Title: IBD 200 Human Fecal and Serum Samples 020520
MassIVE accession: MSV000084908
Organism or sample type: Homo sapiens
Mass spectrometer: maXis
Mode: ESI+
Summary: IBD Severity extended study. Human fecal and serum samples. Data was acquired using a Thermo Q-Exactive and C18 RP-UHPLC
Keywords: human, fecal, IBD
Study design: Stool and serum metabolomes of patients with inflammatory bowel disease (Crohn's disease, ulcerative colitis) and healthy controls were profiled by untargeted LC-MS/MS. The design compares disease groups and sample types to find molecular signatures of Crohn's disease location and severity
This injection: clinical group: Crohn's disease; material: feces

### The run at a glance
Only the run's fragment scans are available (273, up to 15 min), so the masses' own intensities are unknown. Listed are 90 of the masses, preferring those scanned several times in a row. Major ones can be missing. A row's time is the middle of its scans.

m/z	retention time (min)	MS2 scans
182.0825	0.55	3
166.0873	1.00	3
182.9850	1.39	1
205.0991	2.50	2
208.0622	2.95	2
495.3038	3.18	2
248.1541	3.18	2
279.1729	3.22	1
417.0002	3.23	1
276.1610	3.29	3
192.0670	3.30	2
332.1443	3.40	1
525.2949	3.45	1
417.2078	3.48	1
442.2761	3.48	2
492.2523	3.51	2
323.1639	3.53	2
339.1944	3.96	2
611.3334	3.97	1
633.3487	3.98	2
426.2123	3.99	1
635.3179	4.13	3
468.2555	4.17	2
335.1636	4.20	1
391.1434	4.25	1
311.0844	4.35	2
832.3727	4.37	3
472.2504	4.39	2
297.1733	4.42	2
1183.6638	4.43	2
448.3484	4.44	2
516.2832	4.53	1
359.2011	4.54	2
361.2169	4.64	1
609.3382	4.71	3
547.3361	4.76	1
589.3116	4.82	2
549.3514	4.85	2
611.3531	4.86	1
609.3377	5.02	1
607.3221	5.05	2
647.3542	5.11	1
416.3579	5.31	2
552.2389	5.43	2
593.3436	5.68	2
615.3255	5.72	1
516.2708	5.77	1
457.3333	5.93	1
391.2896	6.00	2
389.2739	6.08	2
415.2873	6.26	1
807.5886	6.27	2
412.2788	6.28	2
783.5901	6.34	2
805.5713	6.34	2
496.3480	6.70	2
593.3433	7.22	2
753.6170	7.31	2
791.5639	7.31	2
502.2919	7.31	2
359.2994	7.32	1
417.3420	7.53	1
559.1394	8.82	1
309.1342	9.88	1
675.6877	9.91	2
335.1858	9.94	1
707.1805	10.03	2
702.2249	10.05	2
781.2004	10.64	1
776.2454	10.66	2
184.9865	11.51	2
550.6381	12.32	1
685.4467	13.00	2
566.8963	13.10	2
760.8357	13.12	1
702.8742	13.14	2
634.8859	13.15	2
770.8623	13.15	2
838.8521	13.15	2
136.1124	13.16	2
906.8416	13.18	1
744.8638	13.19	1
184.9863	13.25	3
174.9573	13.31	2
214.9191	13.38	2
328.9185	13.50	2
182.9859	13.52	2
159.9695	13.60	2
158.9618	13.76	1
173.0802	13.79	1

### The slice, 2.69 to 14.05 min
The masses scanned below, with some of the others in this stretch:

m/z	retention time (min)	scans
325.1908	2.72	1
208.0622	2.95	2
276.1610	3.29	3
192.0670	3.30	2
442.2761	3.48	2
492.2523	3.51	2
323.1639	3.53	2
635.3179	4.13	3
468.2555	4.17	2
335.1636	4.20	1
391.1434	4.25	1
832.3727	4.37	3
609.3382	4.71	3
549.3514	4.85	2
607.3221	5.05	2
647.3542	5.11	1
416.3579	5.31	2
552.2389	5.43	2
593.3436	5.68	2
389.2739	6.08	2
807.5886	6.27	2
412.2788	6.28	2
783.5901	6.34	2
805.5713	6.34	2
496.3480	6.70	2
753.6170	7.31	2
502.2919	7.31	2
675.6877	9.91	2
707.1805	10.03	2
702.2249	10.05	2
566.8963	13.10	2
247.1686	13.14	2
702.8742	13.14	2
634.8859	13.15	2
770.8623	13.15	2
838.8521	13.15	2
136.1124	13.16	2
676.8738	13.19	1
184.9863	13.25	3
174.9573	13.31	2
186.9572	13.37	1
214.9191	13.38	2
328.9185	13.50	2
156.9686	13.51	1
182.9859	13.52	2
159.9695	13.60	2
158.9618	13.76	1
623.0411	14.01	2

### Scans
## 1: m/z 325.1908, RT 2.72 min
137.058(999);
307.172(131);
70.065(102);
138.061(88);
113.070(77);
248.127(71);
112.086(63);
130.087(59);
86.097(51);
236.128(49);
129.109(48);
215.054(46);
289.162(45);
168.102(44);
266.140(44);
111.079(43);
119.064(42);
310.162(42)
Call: C15H25N4O4+; most likely C15H24N4O4 as [M+H]+. No structure assigned.
Fragment ions:
266.140 C14H20NO4+ loss of CH5N3
248.127 C14H18NO3+ loss of CH7N3O
236.128 C13H18NO3+ loss of C2H7N3O
168.102 C9H14NO2+
130.087 C6H12NO2+
113.070 C5H9N2O+
112.086 C5H10N3+
111.079 C7H11O+
86.097 C5H12N+
70.065 C4H8N+
Possible structures for C15H24N4O4 [M+H]+ (probability):
COc1cc(CCC(=O)NCCC(O)CNC(=N)N)ccc1O (in silico) (0.16)
other (0.84)

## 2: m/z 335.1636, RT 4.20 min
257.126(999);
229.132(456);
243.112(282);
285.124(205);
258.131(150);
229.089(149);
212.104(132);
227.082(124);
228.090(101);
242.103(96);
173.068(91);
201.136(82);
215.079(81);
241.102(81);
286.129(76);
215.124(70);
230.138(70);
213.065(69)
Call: C17H23N2O5+; most likely C17H22N2O5 as [M+H]+. No structure assigned. A better scan would help confirm this.
Fragment ions:
285.124 C16H17N2O3+
243.112 C14H15N2O2+ loss of C3H8O3
242.103 C11H16NO5+ loss of C6H7N
229.132 C14H17N2O+

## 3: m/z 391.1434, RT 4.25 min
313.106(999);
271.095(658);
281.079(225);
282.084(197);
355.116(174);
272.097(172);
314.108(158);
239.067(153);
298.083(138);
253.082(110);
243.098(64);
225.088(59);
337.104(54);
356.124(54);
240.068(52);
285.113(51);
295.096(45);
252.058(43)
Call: Likely metal adduct ion.

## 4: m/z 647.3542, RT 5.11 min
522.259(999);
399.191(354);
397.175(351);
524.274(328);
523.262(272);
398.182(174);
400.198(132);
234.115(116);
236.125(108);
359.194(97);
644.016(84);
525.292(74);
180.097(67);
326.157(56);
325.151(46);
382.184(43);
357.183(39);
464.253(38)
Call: Tentative composition C36H47N4O7+.
Fragment ions:
525.292 C30H41N2O6+
180.097 C5H14N3O4+

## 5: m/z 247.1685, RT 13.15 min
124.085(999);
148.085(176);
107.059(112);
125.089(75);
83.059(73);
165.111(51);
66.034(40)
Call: Tentative composition C12H19N6+.
Fragment ions:
124.085 C6H10N3+
107.059 C6H7N2+
83.059 C4H7N2+
66.034 C4H4N+

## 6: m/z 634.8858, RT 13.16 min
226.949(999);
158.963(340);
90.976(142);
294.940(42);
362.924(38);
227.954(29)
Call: Likely inorganic or metal-containing ion.

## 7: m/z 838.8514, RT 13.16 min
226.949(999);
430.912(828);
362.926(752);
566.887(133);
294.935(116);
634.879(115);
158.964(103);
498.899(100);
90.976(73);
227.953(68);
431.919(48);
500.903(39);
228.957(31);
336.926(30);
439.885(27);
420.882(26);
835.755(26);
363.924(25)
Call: Probably not a sample metabolite as such: salt cluster ion, C12H8O20F6Na11+.

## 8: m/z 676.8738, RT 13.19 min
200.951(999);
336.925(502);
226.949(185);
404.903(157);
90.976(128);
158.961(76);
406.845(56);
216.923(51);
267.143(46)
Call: Likely inorganic or metal-containing ion.

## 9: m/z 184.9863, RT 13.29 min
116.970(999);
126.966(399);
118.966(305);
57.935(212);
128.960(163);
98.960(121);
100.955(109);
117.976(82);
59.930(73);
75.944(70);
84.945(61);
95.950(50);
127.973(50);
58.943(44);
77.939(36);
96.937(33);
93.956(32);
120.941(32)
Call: Likely inorganic or metal-containing ion.

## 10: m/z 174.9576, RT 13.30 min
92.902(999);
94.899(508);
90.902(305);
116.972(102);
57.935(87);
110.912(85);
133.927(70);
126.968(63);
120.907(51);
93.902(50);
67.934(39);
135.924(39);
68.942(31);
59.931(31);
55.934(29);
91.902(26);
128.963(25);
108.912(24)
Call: Likely inorganic or metal-containing ion.

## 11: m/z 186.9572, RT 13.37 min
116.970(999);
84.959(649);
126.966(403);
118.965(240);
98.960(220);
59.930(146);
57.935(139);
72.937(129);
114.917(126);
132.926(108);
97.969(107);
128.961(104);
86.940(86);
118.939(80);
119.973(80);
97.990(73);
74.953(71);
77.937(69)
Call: Likely inorganic or metal-containing ion.

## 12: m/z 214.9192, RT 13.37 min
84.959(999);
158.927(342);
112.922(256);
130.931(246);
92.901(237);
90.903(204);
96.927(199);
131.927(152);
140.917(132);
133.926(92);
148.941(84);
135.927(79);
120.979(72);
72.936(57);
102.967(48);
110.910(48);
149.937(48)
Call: Likely inorganic or metal-containing ion.

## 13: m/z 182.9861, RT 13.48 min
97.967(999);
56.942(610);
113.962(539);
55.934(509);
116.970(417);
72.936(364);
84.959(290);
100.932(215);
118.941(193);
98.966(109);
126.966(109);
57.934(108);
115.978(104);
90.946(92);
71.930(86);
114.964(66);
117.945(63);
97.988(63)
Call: Likely inorganic or metal-containing ion.

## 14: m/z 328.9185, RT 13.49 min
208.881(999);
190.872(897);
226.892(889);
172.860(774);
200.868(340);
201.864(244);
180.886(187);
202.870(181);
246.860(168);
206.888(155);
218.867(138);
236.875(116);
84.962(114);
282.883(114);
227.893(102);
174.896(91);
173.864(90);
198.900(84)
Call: Likely inorganic or metal-containing ion.

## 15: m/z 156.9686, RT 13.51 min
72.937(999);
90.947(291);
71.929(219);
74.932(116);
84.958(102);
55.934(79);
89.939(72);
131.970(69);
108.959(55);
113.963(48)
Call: Likely inorganic or metal-containing ion.

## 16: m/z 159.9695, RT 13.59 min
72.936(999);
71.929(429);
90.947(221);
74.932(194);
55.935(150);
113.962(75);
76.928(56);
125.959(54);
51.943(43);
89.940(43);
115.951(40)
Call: Likely inorganic or metal-containing ion.

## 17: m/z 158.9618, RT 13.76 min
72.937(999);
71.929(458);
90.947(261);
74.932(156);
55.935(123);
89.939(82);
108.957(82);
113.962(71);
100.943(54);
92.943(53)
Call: Likely salt cluster ion.

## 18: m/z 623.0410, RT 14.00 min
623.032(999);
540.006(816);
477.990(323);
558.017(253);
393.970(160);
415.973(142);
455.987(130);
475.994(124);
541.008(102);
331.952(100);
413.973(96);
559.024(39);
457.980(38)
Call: Likely inorganic or metal-containing ion.

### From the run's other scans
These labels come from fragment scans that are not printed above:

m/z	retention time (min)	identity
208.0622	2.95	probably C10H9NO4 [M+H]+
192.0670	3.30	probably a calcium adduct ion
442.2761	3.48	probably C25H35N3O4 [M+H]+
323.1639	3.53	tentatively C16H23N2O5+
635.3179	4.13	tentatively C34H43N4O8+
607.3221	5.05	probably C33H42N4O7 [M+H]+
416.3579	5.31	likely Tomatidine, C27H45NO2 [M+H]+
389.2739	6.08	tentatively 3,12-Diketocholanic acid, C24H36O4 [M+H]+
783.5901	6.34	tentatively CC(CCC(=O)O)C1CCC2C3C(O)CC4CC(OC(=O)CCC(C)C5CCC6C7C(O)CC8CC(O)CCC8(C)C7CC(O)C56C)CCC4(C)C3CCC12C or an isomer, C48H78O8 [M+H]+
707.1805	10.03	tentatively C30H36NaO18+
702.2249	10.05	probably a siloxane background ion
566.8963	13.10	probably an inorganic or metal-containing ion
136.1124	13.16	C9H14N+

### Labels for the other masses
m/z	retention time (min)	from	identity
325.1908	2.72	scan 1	probably C15H24N4O4 [M+H]+
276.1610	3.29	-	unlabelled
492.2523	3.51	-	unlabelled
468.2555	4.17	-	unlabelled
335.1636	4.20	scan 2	probably C17H22N2O5 [M+H]+
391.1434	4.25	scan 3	probably a metal adduct ion
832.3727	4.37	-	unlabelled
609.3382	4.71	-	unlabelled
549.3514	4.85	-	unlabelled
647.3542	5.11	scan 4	tentatively C36H47N4O7+
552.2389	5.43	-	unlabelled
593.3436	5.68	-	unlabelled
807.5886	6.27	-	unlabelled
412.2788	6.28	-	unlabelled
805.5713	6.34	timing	probably [M+Na]+ of the molecule that gives 783.5901 (C48H78O8)
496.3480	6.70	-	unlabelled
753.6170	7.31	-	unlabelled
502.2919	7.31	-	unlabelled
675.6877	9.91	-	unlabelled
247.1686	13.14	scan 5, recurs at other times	tentatively C12H19N6+ (perhaps background, or a peak's tail)
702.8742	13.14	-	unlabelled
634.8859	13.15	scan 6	probably an inorganic or metal-containing ion
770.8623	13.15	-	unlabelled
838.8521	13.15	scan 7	probably a salt cluster ion
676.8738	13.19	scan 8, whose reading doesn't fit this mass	unlabelled
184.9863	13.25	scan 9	probably an inorganic or metal-containing ion
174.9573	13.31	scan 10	probably an inorganic or metal-containing ion
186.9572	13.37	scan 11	probably an inorganic or metal-containing ion
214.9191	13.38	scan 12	probably an inorganic or metal-containing ion
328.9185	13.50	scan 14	probably an inorganic or metal-containing ion
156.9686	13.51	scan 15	probably an inorganic or metal-containing ion
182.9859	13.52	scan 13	probably an inorganic or metal-containing ion
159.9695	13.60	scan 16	probably an inorganic or metal-containing ion
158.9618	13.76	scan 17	probably a salt cluster ion
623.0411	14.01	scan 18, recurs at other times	probably an inorganic or metal-containing ion (perhaps background, or a peak's tail)

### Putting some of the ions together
- At 6.34 min, 2 masses probably come from one molecule, tentatively CC(CCC(=O)O)C1CCC2C3C(O)CC4CC(OC(=O)CCC(C)C5CCC6C7C(O)CC8CC(O)CCC8(C)C7CC(O)C56C)CCC4(C)C3CCC12C or an isomer (C48H78O8): 783.5901 [M+H]+ and 805.5713 [M+Na]+.